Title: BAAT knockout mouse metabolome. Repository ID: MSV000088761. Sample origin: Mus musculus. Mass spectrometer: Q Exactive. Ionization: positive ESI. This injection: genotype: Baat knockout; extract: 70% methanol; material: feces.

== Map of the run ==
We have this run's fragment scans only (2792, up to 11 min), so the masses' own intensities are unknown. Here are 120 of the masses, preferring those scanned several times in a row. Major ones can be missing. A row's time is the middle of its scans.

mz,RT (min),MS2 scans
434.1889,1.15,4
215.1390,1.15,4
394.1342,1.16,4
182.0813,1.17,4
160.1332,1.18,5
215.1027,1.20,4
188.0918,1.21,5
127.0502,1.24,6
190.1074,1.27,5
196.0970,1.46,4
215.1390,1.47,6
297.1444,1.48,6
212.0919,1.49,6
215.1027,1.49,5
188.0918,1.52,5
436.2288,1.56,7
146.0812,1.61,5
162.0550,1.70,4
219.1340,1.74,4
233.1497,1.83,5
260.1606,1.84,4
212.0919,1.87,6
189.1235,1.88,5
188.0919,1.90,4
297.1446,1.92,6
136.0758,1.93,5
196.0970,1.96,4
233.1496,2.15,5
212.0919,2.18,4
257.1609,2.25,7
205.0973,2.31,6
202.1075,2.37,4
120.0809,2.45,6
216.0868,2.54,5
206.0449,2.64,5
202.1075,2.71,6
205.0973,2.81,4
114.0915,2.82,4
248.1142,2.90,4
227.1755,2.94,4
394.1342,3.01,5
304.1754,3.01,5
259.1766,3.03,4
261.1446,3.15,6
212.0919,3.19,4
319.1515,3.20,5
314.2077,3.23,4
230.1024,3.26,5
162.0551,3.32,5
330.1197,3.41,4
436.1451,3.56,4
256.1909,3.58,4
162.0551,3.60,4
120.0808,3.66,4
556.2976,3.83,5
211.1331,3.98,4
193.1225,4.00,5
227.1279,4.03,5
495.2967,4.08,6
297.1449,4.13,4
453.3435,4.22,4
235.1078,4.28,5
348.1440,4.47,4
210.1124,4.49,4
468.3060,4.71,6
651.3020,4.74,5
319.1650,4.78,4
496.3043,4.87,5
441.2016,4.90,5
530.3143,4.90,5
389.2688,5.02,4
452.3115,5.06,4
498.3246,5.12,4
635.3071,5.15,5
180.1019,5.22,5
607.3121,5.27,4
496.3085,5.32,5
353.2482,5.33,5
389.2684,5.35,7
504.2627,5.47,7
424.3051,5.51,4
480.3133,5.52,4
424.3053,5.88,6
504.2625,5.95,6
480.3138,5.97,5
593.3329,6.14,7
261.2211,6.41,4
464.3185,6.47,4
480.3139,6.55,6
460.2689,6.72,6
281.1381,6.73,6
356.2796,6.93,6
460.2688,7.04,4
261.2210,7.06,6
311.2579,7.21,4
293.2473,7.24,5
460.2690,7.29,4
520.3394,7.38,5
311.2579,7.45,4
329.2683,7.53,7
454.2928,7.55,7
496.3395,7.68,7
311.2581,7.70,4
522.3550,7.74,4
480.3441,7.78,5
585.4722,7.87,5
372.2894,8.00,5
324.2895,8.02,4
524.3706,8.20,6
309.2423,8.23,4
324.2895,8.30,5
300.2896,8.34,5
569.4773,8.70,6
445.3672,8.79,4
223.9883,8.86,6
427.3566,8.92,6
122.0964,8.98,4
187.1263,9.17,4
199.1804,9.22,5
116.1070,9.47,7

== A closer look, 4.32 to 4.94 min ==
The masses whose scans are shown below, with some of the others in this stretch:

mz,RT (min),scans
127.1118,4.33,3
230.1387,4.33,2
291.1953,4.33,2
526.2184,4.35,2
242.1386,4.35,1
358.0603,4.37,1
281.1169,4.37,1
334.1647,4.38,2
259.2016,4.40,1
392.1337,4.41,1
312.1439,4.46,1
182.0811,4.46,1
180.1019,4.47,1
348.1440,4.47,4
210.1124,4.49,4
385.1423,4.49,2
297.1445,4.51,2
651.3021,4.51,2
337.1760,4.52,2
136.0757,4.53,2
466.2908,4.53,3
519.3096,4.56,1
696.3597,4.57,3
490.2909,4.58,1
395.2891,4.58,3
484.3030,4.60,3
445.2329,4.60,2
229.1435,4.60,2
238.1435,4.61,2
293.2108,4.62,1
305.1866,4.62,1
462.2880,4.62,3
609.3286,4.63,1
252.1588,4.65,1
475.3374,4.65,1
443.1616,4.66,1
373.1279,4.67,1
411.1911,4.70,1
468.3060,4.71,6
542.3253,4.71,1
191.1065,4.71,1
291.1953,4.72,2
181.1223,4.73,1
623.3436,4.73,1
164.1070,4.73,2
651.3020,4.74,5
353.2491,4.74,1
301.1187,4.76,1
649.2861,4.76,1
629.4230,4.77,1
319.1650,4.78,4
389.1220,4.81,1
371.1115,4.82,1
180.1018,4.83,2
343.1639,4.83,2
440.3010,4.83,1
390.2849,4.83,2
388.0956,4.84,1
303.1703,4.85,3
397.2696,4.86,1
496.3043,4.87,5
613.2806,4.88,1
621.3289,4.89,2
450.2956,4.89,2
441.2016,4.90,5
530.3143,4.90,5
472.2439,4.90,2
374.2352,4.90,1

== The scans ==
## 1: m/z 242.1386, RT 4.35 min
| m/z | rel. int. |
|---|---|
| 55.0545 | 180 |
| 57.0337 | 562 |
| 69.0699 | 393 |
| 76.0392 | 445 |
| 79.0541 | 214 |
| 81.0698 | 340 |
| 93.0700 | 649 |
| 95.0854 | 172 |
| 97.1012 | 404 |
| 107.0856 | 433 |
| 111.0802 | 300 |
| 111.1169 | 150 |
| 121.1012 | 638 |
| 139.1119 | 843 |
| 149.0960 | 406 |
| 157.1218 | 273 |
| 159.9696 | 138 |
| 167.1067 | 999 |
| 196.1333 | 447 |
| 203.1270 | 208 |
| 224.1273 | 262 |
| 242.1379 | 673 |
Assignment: The ion is C12H20NO4+. Estimated probability 0.99.
Peak formulas, by exact mass: 242.1379: C12H20NO4+ precursor | 224.1273: C12H18NO3+ (loss of H2O) | 203.1270: C10H19O4+ (loss of C2HN) | 196.1333: C11H18NO2+ (loss of CH2O2) | 167.1067: C10H15O2+ (loss of C2H5NO2) | 157.1218: C9H17O2+ (loss of C3H3NO2) | 149.0960: C10H13O+ (loss of C2H7NO3) | 139.1119: C9H15O+ | 121.1012: C9H13+ | 111.1169: C8H15+ | 111.0802: C7H11O+ | 107.0856: C8H11+ | 97.1012: C7H13+ | 95.0854: C7H11+ | 93.0700: C7H9+ | 81.0698: C6H9+ | 79.0541: C6H7+ | 76.0392: C2H6NO2+ | 69.0699: C5H9+ | 57.0337: C3H5O+ | 55.0545: C4H7+

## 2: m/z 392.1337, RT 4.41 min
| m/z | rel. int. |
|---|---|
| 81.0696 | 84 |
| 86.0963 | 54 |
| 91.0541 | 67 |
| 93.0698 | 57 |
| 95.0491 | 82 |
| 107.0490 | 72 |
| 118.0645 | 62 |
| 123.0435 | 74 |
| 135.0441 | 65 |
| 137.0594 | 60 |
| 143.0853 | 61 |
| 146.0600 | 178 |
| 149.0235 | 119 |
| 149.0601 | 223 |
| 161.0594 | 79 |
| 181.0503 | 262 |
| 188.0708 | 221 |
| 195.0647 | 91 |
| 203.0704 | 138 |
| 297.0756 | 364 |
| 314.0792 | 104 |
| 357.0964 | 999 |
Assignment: The ion is C19H22NO8+. Estimated probability 0.96.
Peak formulas, by exact mass: 357.0964: C19H17O7+ (loss of H2O + NH3) | 314.0792: C17H14O6+• | 297.0756: C17H13O5+ | 203.0704: C12H11O3+ | 195.0647: C10H11O4+ | 188.0708: C11H10NO2+ | 181.0503: C9H9O4+ | 161.0594: C10H9O2+ | 149.0601: C9H9O2+ | 149.0235: C8H5O3+ | 143.0853: C11H11+ | 137.0594: C8H9O2+ | 135.0441: C8H7O2+ | 123.0435: C7H7O2+ | 107.0490: C7H7O+ | 95.0491: C6H7O+ | 93.0698: C7H9+ | 91.0541: C7H7+ | 81.0696: C6H9+

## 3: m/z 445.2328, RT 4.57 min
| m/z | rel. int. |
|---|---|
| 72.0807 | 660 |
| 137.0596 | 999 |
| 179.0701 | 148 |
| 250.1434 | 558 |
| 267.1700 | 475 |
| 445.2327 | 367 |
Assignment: Tentatively JBIR-94, COc1cc(CCC(=O)NCCCCNC(=O)CCc2ccc(O)c(OC)c2)ccc1O (C24H32N2O6, [M+H]+). Estimated probability 0.69. Class: Phenols.
Peak formulas, by exact mass: 445.2327: C24H33N2O6+ precursor | 267.1700: C14H23N2O3+ | 250.1434: C14H20NO3+ | 179.0701: C10H11O3+ | 137.0596: C8H9O2+ | 72.0807: C4H10N+
Candidates for C24H32N2O6 [M+H]+, with the chance of each: 0.69 JBIR-94, COc1cc(CCC(=O)NCCCCNC(=O)CCc2ccc(O)c(OC)c2)ccc1O | 0.31 none of these

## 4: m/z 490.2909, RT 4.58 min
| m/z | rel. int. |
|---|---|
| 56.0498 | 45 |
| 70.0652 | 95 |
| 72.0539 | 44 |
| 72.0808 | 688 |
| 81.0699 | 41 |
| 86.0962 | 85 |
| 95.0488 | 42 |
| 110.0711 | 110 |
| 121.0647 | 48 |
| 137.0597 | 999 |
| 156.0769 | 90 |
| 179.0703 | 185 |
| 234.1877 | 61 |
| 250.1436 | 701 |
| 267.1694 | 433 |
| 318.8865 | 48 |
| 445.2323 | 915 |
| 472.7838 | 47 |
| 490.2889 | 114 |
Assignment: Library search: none. Formula candidates: C26H40N3O6+, score 0.52. Top candidate: [M+H]+ of C26H39N3O6. Under C26H40N3O6+: fragments: 445.2323 C24H33N2O6+, 267.1694 C14H23N2O3+, 250.1436 C14H20NO3+, 179.0703 C10H11O3+, 156.0769 C6H10N3O2+, 137.0597 C8H9O2+, 121.0647 C8H9O+, 110.0711 C5H8N3+, 95.0488 C6H7O+, 86.0962 C5H12N+, 81.0699 C6H9+, 72.0808 C4H10N+, 70.0652 C4H8N+, 56.0498 C3H6N+. Precursor loses C2H7N to 445.2323.

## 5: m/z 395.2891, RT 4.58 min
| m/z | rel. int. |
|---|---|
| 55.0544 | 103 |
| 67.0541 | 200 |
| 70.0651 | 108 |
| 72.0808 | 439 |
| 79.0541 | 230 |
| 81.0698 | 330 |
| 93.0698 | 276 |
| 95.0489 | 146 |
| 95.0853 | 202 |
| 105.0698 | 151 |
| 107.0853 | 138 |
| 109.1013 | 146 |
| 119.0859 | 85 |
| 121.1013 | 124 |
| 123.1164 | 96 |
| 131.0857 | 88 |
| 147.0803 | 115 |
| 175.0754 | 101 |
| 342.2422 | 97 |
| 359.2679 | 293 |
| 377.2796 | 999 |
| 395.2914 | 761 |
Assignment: Best ion formula, uncertain: C22H39N2O4+. A better scan would help confirm this. Estimated probability 0.80.
Peak formulas, by exact mass: 395.2914: C22H39N2O4+ precursor | 377.2796: C22H37N2O3+ (loss of H2O) | 359.2679: C22H35N2O2+ (loss of 2 H2O) | 342.2422: C22H32NO2+ (loss of 2 H2O + NH3) | 175.0754: C11H11O2+ | 147.0803: C10H11O+ | 131.0857: C10H11+ | 123.1164: C9H15+ | 121.1013: C9H13+ | 119.0859: C9H11+ | 109.1013: C8H13+ | 107.0853: C8H11+ | 105.0698: C8H9+ | 95.0853: C7H11+ | 95.0489: C6H7O+ | 93.0698: C7H9+ | 81.0698: C6H9+ | 79.0541: C6H7+ | 72.0808: C4H10N+ | 70.0651: C4H8N+ | 67.0541: C5H7+ | 55.0544: C4H7+

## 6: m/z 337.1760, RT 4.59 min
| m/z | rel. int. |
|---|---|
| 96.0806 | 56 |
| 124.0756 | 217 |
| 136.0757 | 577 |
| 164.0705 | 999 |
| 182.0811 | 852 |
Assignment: Best ion formula, uncertain: C17H25N2O5+. Another ion of the same compound would help confirm this. Estimated probability 0.83.
Peak formulas, by exact mass: 182.0811: C9H12NO3+ | 164.0705: C9H10NO2+ | 136.0757: C8H10NO+ | 124.0756: C7H10NO+ | 96.0806: C6H10N+

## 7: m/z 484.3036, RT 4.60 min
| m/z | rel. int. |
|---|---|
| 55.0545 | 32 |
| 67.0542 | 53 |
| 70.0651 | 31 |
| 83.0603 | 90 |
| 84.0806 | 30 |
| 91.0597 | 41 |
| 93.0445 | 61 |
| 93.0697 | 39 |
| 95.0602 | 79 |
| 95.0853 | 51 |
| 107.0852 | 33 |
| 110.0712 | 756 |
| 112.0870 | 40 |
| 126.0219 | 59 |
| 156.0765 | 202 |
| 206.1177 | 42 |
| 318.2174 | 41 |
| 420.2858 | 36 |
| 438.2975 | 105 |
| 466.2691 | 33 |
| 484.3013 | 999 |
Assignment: Best ion formula, uncertain: C24H42N3O7+. A better scan would help confirm this. Estimated probability 0.61.
Peak formulas, by exact mass: 484.3013: C24H42N3O7+ precursor | 438.2975: C23H40N3O5+ (loss of CH2O2) | 420.2858: C23H38N3O4+ (loss of CH2O2 + H2O) | 318.2174: C18H28N3O2+ | 206.1177: C12H16NO2+ | 156.0765: C6H10N3O2+ | 112.0870: C5H10N3+ | 110.0712: C5H8N3+ | 107.0852: C8H11+ | 95.0853: C7H11+ | 95.0602: C5H7N2+ | 93.0697: C7H9+ | 93.0445: C5H5N2+ | 84.0806: C5H10N+ | 83.0603: C4H7N2+ | 70.0651: C4H8N+ | 67.0542: C5H7+ | 55.0545: C4H7+

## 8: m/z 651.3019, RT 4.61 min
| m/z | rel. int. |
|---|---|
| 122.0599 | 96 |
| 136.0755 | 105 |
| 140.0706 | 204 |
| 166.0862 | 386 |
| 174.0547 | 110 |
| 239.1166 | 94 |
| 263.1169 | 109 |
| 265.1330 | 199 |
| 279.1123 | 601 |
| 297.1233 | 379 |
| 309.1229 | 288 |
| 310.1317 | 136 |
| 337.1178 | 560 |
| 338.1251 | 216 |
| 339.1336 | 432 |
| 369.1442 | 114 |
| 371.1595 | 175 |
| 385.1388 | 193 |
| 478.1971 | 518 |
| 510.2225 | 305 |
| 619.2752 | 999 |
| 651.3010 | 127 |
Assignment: Likely formula C34H42N4O9 ([M+H]+, ion C34H43N4O9+). Estimated probability 0.81. Class: Tetrapyrroles and derivatives.
Peak formulas, by exact mass: 651.3010: C34H43N4O9+ precursor | 619.2752: C33H39N4O8+ (loss of CH4O) | 510.2225: C27H32N3O7+ | 478.1971: C26H28N3O6+ | 385.1388: C20H21N2O6+ | 371.1595: C20H23N2O5+ | 369.1442: C20H21N2O5+ | 339.1336: C19H19N2O4+ | 338.1251: C19H18N2O4+• | 337.1178: C19H17N2O4+ | 310.1317: C18H18N2O3+• | 309.1229: C18H17N2O3+ | 297.1233: C17H17N2O3+ | 279.1123: C17H15N2O2+ | 265.1330: C17H17N2O+ | 263.1169: C17H15N2O+ | 174.0547: C10H8NO2+ | 166.0862: C9H12NO2+ | 140.0706: C7H10NO2+ | 136.0755: C8H10NO+ | 122.0599: C7H8NO+
Candidates for C34H42N4O9 [M+H]+, with the chance of each: 0.06 COC(=O)C1C(=O)c2c([nH]c(CC3NC(=O)C(C)=C3CCO)c2C)C1c1[nH]c(CC2NC(=O)C(CCO)=C2C)c(C)c1CCC(=O)O (in silico) | 0.04 COC(=O)C1C(=O)c2c([nH]c(Cc3[nH]c(C=O)c(C)c3CCO)c2C)C1c1[nH]c(CC2NC(=O)C(CO)C2C)c(C)c1CCC(=O)O (in silico) | 0.90 none of these

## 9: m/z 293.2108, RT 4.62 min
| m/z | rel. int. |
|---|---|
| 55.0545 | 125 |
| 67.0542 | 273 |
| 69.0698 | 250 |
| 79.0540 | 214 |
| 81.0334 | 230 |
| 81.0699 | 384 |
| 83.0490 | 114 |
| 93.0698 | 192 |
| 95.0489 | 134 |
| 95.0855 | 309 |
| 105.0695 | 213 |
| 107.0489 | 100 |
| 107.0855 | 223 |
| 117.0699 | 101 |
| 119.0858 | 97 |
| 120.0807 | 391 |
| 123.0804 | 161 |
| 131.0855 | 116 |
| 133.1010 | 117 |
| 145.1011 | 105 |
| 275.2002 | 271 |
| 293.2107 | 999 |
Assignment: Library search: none. Formula: undetermined. Precursor loses H2O to 275.2002. By mass alone: 145.1011 C11H13+, 133.1010 C10H13+, 131.0855 C10H11+, 123.0804 C8H11O+, 119.0858 C9H11+, 117.0699 C9H9+, 107.0855 C8H11+, 107.0489 C7H7O+, 105.0695 C8H9+, 95.0855 C7H11+, 95.0489 C6H7O+, 93.0698 C7H9+, 83.0490 C5H7O+, 81.0699 C6H9+, 81.0334 C5H5O+, 79.0540 C6H7+, 69.0698 C5H9+, 67.0542 C5H7+, 55.0545 C4H7+.

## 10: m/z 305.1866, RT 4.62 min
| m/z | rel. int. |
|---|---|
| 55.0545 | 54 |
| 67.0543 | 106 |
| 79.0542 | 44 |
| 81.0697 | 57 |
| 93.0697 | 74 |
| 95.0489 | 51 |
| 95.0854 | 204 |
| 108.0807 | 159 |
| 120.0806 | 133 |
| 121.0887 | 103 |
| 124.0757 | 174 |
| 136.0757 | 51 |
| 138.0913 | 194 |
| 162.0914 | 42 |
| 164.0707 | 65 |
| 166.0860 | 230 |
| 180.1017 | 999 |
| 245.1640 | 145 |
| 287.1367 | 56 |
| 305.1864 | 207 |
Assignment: Best ion formula, uncertain: C17H25N2O3+. A better scan would help confirm this. Estimated probability 0.86.
Peak formulas, by exact mass: 305.1864: C17H25N2O3+ precursor | 245.1640: C15H21N2O+ (loss of C2H4O2) | 180.1017: C10H14NO2+ | 166.0860: C9H12NO2+ | 164.0707: C9H10NO2+ | 162.0914: C10H12NO+ | 138.0913: C8H12NO+ | 136.0757: C8H10NO+ | 124.0757: C7H10NO+ | 121.0887: C8H11N+• | 120.0806: C8H10N+ | 108.0807: C7H10N+ | 95.0854: C7H11+ | 95.0489: C6H7O+ | 93.0697: C7H9+ | 81.0697: C6H9+ | 79.0542: C6H7+ | 67.0543: C5H7+ | 55.0545: C4H7+

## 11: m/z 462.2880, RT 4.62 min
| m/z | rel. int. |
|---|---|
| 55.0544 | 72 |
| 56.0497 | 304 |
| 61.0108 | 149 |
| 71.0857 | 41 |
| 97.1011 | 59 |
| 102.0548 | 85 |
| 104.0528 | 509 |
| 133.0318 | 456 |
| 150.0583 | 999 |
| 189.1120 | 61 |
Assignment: Best ion formula, uncertain: C23H44NO6S+. Estimated probability 0.72.
Peak formulas, by exact mass: 189.1120: C9H17O4+ | 150.0583: C5H12NO2S+ | 133.0318: C5H9O2S+ | 104.0528: C4H10NS+ | 102.0548: C4H8NO2+ | 97.1011: C7H13+ | 71.0857: C5H11+ | 61.0108: C2H5S+ | 56.0497: C3H6N+ | 55.0544: C4H7+

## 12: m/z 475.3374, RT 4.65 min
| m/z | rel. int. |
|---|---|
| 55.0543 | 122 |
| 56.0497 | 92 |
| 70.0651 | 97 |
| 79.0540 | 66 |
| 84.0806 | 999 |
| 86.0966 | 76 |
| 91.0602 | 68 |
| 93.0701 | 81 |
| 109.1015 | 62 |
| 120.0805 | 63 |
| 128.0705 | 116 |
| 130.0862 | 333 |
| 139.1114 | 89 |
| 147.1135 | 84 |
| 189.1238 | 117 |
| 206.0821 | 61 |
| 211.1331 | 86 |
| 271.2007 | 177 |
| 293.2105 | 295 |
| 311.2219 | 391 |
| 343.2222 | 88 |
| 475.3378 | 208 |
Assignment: Best ion formula, uncertain: C24H47N2O7+. Estimated probability 0.69.
Peak formulas, by exact mass: 475.3378: C24H47N2O7+ precursor | 343.2222: C17H31N2O5+ | 311.2219: C18H31O4+ | 271.2007: C14H27N2O3+ | 211.1331: C12H19O3+ | 189.1238: C8H17N2O3+ | 147.1135: C6H15N2O2+ | 139.1114: C9H15O+ | 130.0862: C6H12NO2+ | 128.0705: C6H10NO2+ | 120.0805: C8H10N+ | 109.1015: C8H13+ | 93.0701: C7H9+ | 86.0966: C5H12N+ | 84.0806: C5H10N+ | 79.0540: C6H7+ | 70.0651: C4H8N+ | 56.0497: C3H6N+ | 55.0543: C4H7+

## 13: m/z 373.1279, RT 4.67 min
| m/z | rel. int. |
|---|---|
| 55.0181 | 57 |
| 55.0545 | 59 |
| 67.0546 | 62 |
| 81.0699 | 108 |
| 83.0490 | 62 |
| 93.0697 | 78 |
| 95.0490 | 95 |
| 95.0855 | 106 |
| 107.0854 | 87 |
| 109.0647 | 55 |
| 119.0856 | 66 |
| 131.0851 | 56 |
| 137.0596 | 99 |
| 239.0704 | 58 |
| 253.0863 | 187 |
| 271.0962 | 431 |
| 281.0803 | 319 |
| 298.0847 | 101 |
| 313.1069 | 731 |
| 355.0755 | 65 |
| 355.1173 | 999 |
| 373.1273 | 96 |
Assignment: The ion is C20H21O7+. Estimated probability 0.98.
Peak formulas, by exact mass: 373.1273: C20H21O7+ precursor | 355.1173: C20H19O6+ (loss of H2O) | 313.1069: C18H17O5+ (loss of C2H4O2) | 281.0803: C17H13O4+ (loss of C3H8O3) | 271.0962: C16H15O4+ | 253.0863: C16H13O3+ | 239.0704: C15H11O3+ | 137.0596: C8H9O2+ | 131.0851: C10H11+ | 119.0856: C9H11+ | 109.0647: C7H9O+ | 107.0854: C8H11+ | 95.0855: C7H11+ | 95.0490: C6H7O+ | 93.0697: C7H9+ | 83.0490: C5H7O+ | 81.0699: C6H9+ | 67.0546: C5H7+ | 55.0545: C4H7+ | 55.0181: C3H3O+

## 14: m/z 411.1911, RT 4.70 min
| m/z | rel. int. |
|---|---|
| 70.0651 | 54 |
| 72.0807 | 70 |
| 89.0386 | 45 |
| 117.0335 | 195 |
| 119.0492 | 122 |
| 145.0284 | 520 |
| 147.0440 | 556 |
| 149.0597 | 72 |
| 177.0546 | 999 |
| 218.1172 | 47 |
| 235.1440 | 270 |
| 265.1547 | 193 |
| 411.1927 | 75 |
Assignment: [M+H]+ of C23H26N2O5, probably COc1cc(C=CC(=O)NCCCCNC(=O)C=Cc2ccc(O)cc2)ccc1O. Estimated probability 0.73.
Peak formulas, by exact mass: 411.1927: C23H27N2O5+ precursor | 265.1547: C14H21N2O3+ | 235.1440: C13H19N2O2+ (piece *NCCCCNC(=O)C=Cc1ccc(O)cc1) | 218.1172: C13H16NO2+ (piece *CCCCNC(=O)C=Cc1ccc(O)cc1) | 177.0546: C10H9O3+ feruloyl acylium | 149.0597: C9H9O2+ | 147.0440: C9H7O2+ coumaroyl acylium | 145.0284: C9H5O2+ | 119.0492: C8H7O+ (piece *C=Cc1ccc(O)cc1) | 117.0335: C8H5O+ | 89.0386: C7H5+ | 72.0807: C4H10N+ | 70.0651: C4H8N+
Candidates for C23H26N2O5 [M+H]+, with the chance of each: 0.73 COc1cc(C=CC(=O)NCCCCNC(=O)C=Cc2ccc(O)cc2)ccc1O | 0.04 Coumaroyl feruloylputrescine, COc1cc(C=CC(=O)N(CCCCN)C(=O)C=Cc2ccc(O)cc2)ccc1O | 0.23 none of these

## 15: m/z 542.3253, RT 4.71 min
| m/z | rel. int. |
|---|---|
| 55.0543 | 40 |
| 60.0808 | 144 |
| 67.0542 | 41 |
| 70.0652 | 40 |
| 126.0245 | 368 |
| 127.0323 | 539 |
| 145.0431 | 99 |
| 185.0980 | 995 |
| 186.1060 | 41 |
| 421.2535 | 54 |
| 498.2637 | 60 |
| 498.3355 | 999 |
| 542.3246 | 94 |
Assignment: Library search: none. Formula: undetermined. Precursor loses CO2 to 498.3355. By mass alone: 60.0808 C3H10N+.

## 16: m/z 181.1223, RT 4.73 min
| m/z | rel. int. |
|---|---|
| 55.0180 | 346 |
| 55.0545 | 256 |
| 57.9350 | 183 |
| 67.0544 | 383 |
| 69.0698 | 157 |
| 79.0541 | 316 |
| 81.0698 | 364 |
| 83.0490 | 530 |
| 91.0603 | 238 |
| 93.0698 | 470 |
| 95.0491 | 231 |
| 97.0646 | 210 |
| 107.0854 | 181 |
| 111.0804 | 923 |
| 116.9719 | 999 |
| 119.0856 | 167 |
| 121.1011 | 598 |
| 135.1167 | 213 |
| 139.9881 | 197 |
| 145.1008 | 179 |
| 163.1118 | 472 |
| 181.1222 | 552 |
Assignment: The ion is C11H17O2+. Estimated probability 1.00.
Peak formulas, by exact mass: 181.1222: C11H17O2+ precursor | 163.1118: C11H15O+ (loss of H2O) | 145.1008: C11H13+ (loss of 2 H2O) | 135.1167: C10H15+ (loss of CH2O2) | 121.1011: C9H13+ (loss of C2H4O2) | 119.0856: C9H11+ (loss of C2H6O2) | 111.0804: C7H11O+ (loss of C4H6O) | 107.0854: C8H11+ (loss of C3H6O2) | 97.0646: C6H9O+ (loss of C5H8O) | 95.0491: C6H7O+ (loss of C5H10O) | 93.0698: C7H9+ (loss of C4H8O2) | 83.0490: C5H7O+ (loss of C6H10O) | 81.0698: C6H9+ | 79.0541: C6H7+ | 69.0698: C5H9+ | 67.0544: C5H7+ | 55.0545: C4H7+ | 55.0180: C3H3O+

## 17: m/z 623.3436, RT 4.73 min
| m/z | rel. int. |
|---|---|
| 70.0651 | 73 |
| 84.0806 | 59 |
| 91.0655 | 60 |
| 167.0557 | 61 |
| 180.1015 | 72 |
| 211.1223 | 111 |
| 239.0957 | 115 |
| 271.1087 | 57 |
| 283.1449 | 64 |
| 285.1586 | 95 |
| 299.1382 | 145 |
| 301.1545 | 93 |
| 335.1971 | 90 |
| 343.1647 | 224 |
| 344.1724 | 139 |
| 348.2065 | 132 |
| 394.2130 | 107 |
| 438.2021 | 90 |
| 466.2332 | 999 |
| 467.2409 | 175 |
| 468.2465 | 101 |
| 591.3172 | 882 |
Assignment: Best ion formula, uncertain: C34H47N4O7+. Estimated probability 0.72.
Peak formulas, by exact mass: 591.3172: C33H43N4O6+ (loss of CH4O) | 466.2332: C26H32N3O5+ | 438.2021: C24H28N3O5+ | 394.2130: C23H28N3O3+ | 348.2065: C22H26N3O+ | 344.1724: C19H24N2O4+• | 343.1647: C19H23N2O4+ | 335.1971: C18H27N2O4+ | 301.1545: C17H21N2O3+ | 299.1382: C17H19N2O3+ | 285.1586: C17H21N2O2+ | 283.1449: C17H19N2O2+ | 211.1223: C14H15N2+ | 180.1015: C10H14NO2+ | 84.0806: C5H10N+ | 70.0651: C4H8N+

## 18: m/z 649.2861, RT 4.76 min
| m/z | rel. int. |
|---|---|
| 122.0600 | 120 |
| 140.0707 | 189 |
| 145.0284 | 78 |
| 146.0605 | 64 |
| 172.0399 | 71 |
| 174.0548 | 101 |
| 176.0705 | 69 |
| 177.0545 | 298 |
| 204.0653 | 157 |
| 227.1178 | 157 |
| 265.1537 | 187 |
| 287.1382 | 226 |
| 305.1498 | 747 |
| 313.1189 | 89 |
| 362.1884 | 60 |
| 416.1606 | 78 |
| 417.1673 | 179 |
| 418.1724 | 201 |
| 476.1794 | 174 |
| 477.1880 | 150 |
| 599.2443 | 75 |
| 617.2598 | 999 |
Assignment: Best ion formula, uncertain: C34H41N4O9+. Estimated probability 0.71.
Peak formulas, by exact mass: 617.2598: C33H37N4O8+ (loss of CH4O) | 477.1880: C23H29N2O9+ | 476.1794: C23H28N2O9+• | 418.1724: C21H26N2O7+• | 417.1673: C24H23N3O4+• | 416.1606: C24H22N3O4+ | 313.1189: C17H17N2O4+ | 305.1498: C16H21N2O4+ | 287.1382: C16H19N2O3+ | 265.1537: C14H21N2O3+ | 227.1178: C14H15N2O+ | 204.0653: C11H10NO3+ | 177.0545: C10H9O3+ | 176.0705: C10H10NO2+ | 174.0548: C10H8NO2+ | 172.0399: C10H6NO2+ | 146.0605: C9H8NO+ | 145.0284: C9H5O2+ | 140.0707: C7H10NO2+ | 122.0600: C7H8NO+

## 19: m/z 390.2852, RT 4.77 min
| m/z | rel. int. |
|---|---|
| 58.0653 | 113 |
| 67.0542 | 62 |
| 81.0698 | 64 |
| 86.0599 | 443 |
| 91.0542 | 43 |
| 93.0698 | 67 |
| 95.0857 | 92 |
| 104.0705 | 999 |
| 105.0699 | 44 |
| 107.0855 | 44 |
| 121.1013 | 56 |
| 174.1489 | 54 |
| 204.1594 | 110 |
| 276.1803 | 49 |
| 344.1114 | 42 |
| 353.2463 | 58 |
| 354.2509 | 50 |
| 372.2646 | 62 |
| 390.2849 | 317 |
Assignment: Best ion formula, uncertain: C20H40NO6+. A better scan would help confirm this. Estimated probability 0.88.
Peak formulas, by exact mass: 390.2849: C20H40NO6+ precursor | 276.1803: C13H26NO5+ | 204.1594: C10H22NO3+ | 174.1489: C9H20NO2+ | 121.1013: C9H13+ | 107.0855: C8H11+ | 105.0699: C8H9+ | 104.0705: C4H10NO2+ | 95.0857: C7H11+ | 93.0698: C7H9+ | 91.0542: C7H7+ | 86.0599: C4H8NO+ | 81.0698: C6H9+ | 67.0542: C5H7+ | 58.0653: C3H8N+

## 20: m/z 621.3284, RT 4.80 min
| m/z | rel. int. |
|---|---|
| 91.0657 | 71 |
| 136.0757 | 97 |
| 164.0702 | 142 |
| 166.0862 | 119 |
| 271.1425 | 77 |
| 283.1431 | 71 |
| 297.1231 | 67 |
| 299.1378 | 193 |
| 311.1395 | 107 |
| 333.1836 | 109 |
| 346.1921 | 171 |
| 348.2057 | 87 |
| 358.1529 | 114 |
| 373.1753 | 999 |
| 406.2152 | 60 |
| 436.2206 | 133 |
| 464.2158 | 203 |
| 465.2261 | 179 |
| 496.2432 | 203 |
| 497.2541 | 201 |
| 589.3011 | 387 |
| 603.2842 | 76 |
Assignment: Likely formula C34H44N4O7 ([M+H]+, ion C34H45N4O7+). Estimated probability 0.77.
Peak formulas, by exact mass: 589.3011: C33H41N4O6+ (loss of CH4O) | 497.2541: C29H37O7+ | 496.2432: C27H34N3O6+ | 465.2261: C28H33O6+ | 436.2206: C22H32N2O7+• | 373.1753: C20H25N2O5+ | 358.1529: C19H22N2O5+• | 348.2057: C22H26N3O+ | 346.1921: C22H24N3O+ | 311.1395: C18H19N2O3+ | 299.1378: C17H19N2O3+ | 297.1231: C17H17N2O3+ | 283.1431: C17H19N2O2+ | 166.0862: C9H12NO2+ | 164.0702: C9H10NO2+ | 136.0757: C8H10NO+
Candidates for C34H44N4O7 [M+H]+, with the chance of each: 0.08 CCC1=C(C)C(Cc2[nH]c(C=C3N=C(C=C4NC(=O)C(C)C4C(C)OC)C(C)=C3CCC(=O)O)c(CCC(=O)O)c2C)NC1=O (in silico) | 0.05 CCC1=C(C)C(=O)NC1Cc1[nH]c(C=C2N=C(C=C3NC(=O)C(C)C3C(C)OC)C(C)=C2CCC(=O)O)c(CCC(=O)O)c1C (in silico) | 0.87 none of these

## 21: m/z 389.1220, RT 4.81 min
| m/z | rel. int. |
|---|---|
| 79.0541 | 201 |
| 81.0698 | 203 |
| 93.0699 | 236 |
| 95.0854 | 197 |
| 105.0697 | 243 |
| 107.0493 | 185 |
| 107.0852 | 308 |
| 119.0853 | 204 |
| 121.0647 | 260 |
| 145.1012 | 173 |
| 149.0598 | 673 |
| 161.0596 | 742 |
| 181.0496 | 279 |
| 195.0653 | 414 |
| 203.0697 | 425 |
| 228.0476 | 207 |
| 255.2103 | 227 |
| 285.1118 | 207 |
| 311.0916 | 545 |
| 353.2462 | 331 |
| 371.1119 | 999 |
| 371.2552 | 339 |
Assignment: Best ion formula, uncertain: C20H21O8+. Another ion of the same compound would help confirm this. Estimated probability 0.82.
Peak formulas, by exact mass: 371.1119: C20H19O7+ (loss of H2O) | 311.0916: C18H15O5+ (loss of C2H6O3) | 285.1118: C17H17O4+ | 203.0697: C12H11O3+ | 195.0653: C10H11O4+ | 181.0496: C9H9O4+ | 161.0596: C10H9O2+ | 149.0598: C9H9O2+ | 145.1012: C11H13+ | 121.0647: C8H9O+ | 119.0853: C9H11+ | 107.0852: C8H11+ | 107.0493: C7H7O+ | 105.0697: C8H9+ | 95.0854: C7H11+ | 93.0699: C7H9+ | 81.0698: C6H9+ | 79.0541: C6H7+

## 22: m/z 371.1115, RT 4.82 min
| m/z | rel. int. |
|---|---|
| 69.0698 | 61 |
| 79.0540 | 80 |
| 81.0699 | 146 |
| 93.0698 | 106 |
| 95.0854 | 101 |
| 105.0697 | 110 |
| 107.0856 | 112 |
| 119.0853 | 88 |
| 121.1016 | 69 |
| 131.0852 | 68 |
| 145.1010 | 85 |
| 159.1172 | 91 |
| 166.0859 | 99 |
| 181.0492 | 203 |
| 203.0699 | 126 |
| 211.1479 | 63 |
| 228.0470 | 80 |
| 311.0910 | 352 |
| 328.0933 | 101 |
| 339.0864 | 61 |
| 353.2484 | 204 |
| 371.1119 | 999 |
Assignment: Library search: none. Formula: undetermined. Precursor loses CH4O to 339.0864, C2H4O2 to 311.0910. By mass alone: 159.1172 C12H15+, 145.1010 C11H13+, 131.0852 C10H11+, 121.1016 C9H13+, 119.0853 C9H11+, 107.0856 C8H11+, 105.0697 C8H9+, 95.0854 C7H11+, 93.0698 C7H9+, 81.0699 C6H9+, 79.0540 C6H7+, 69.0698 C5H9+.

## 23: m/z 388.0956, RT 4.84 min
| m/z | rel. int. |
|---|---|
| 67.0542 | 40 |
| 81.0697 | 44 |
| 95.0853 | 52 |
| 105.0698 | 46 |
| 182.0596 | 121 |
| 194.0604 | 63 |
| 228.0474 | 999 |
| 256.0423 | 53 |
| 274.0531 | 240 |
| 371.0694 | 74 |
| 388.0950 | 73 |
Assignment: Best ion formula, uncertain: C18H18N3O5S+. Estimated probability 0.69.
Peak formulas, by exact mass: 388.0950: C18H18N3O5S+ precursor | 371.0694: C18H15N2O5S+ (loss of NH3) | 274.0531: C14H12NO3S+ | 256.0423: C14H10NO2S+ | 228.0474: C13H10NOS+ | 194.0604: C13H8NO+ | 105.0698: C8H9+ | 95.0853: C7H11+ | 81.0697: C6H9+ | 67.0542: C5H7+

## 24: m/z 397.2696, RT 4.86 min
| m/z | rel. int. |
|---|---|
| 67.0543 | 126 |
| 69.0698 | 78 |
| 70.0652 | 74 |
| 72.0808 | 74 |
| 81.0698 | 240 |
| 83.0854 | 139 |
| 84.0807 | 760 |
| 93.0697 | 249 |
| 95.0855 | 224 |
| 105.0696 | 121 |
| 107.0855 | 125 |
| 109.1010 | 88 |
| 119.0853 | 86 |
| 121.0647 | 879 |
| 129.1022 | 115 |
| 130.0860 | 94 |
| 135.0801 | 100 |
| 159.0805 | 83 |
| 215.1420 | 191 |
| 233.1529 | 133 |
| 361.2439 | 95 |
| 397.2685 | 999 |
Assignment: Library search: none. Formula candidates: C21H37N2O5+, score 0.67. Top candidate: [M+H]+ of C21H36N2O5. Under C21H37N2O5+: fragment formulas: 233.1529 C15H21O2+, 215.1420 C15H19O+, 159.0805 C11H11O+, 135.0801 C9H11O+, 130.0860 C6H12NO2+, 129.1022 C6H13N2O+, 121.0647 C8H9O+, 119.0853 C9H11+, 109.1010 C8H13+, 107.0855 C8H11+, 105.0696 C8H9+, 95.0855 C7H11+, 93.0697 C7H9+, 84.0807 C5H10N+, 83.0854 C6H11+, 81.0698 C6H9+, 72.0808 C4H10N+, 70.0652 C4H8N+, 69.0698 C5H9+, 67.0543 C5H7+.

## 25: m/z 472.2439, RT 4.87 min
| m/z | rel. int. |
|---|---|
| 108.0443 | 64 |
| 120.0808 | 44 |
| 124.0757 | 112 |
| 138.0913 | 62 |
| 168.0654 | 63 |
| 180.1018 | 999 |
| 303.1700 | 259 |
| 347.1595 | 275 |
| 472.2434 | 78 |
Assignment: Best ion formula, uncertain: C25H34N3O6+. Another ion of the same compound would help confirm this. Estimated probability 0.83.
Peak formulas, by exact mass: 472.2434: C25H34N3O6+ precursor | 347.1595: C18H23N2O5+ | 303.1700: C17H23N2O3+ | 180.1018: C10H14NO2+ | 168.0654: C8H10NO3+ | 138.0913: C8H12NO+ | 124.0757: C7H10NO+ | 120.0808: C8H10N+ | 108.0443: C6H6NO+

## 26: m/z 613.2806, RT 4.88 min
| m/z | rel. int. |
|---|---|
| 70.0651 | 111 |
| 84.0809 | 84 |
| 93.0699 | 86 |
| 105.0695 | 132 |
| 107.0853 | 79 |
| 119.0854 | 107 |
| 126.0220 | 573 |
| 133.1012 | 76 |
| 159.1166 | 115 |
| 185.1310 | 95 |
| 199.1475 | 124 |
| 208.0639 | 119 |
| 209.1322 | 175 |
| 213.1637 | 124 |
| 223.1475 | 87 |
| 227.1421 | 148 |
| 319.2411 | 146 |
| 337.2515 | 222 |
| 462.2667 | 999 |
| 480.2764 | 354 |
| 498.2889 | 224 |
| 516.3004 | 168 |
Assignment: The ion is C26H49N2O10S2+. Estimated probability 0.97. Class: Steroids and steroid derivatives.
Peak formulas, by exact mass: 516.3004: C26H46NO7S+ (loss of H3NO3S) | 227.1421: C16H19O+ | 213.1637: C16H21+ | 208.0639: C7H14NO4S+ | 199.1475: C15H19+ | 159.1166: C12H15+ | 133.1012: C10H13+ | 126.0220: C2H8NO3S+ | 119.0854: C9H11+ | 107.0853: C8H11+ | 105.0695: C8H9+ | 93.0699: C7H9+ | 84.0809: C5H10N+ | 70.0651: C4H8N+

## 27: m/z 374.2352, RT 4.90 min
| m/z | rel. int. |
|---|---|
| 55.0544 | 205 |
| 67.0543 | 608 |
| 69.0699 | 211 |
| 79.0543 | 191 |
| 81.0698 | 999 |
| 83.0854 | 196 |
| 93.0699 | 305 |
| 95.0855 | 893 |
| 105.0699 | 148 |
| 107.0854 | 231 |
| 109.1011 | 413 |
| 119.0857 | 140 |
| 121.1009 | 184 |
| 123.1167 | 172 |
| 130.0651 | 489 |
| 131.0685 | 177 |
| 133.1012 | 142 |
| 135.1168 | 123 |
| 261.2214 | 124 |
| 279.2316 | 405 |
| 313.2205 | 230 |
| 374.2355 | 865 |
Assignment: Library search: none. Formula candidates: C19H36NO4S+, score 0.85. Top candidate: [M+H]+ of C19H35NO4S. Under C19H36NO4S+: fragment formulas: 313.2205 C18H33O2S+, 279.2316 C18H31O2+, 261.2214 C18H29O+, 135.1168 C10H15+, 133.1012 C10H13+, 130.0651 C9H8N+, 123.1167 C9H15+, 121.1009 C9H13+, 119.0857 C9H11+, 109.1011 C8H13+, 107.0854 C8H11+, 105.0699 C8H9+, 95.0855 C7H11+, 93.0699 C7H9+, 83.0854 C6H11+, 81.0698 C6H9+, 79.0543 C6H7+, 69.0699 C5H9+, 67.0543 C5H7+, 55.0544 C4H7+.

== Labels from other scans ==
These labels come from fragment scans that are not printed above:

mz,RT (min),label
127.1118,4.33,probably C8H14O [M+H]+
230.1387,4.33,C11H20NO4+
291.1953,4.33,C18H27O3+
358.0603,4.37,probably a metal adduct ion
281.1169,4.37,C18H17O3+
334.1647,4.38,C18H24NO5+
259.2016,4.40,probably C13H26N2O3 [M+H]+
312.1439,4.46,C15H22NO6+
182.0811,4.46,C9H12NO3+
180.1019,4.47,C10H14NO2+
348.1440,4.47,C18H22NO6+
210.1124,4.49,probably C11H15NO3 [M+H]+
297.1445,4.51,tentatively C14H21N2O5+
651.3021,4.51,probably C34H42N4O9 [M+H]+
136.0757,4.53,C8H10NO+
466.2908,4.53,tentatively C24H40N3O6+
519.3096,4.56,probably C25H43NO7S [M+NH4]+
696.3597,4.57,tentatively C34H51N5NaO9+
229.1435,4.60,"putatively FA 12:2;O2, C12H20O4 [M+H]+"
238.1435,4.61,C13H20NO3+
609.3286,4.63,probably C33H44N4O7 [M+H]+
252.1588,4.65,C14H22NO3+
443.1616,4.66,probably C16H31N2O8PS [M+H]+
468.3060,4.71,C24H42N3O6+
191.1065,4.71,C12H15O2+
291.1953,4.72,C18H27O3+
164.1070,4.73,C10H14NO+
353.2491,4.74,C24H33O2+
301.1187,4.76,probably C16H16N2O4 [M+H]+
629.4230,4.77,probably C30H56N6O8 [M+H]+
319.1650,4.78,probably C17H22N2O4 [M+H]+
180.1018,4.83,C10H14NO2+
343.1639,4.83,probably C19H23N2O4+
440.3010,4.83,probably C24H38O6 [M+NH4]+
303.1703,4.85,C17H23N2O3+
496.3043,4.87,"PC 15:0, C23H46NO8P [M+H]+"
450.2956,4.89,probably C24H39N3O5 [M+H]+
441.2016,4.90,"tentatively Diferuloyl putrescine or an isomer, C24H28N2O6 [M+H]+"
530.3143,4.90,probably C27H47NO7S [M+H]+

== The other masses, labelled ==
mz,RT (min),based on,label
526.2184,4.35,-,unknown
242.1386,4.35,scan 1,C12H20NO4+
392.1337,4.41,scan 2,C19H22NO8+
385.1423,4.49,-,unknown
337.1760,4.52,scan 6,tentatively C17H25N2O5+
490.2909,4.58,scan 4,unknown
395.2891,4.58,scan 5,tentatively C22H39N2O4+
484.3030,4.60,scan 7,tentatively C24H42N3O7+
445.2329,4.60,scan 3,"tentatively JBIR-94, C24H32N2O6 [M+H]+"
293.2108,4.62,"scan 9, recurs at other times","unknown (perhaps background, or a peak's tail)"
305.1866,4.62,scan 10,tentatively C17H25N2O3+
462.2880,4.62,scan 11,tentatively C23H44NO6S+
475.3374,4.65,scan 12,tentatively C24H47N2O7+
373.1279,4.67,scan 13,C20H21O7+
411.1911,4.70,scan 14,"likely COc1cc(C=CC(=O)NCCCCNC(=O)C=Cc2ccc(O)cc2)ccc1O, C23H26N2O5 [M+H]+"
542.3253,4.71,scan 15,unknown
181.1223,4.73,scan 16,C11H17O2+
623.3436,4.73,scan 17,tentatively C34H47N4O7+
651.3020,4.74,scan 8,probably C34H42N4O9 [M+H]+
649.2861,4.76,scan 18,tentatively C34H41N4O9+
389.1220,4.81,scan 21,tentatively C20H21O8+
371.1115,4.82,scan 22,unknown
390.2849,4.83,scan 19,tentatively C20H40NO6+
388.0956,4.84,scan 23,tentatively C18H18N3O5S+
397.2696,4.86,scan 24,unknown
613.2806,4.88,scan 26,C26H49N2O10S2+
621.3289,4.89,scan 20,probably C34H44N4O7 [M+H]+
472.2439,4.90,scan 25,tentatively C25H34N3O6+
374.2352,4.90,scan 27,unknown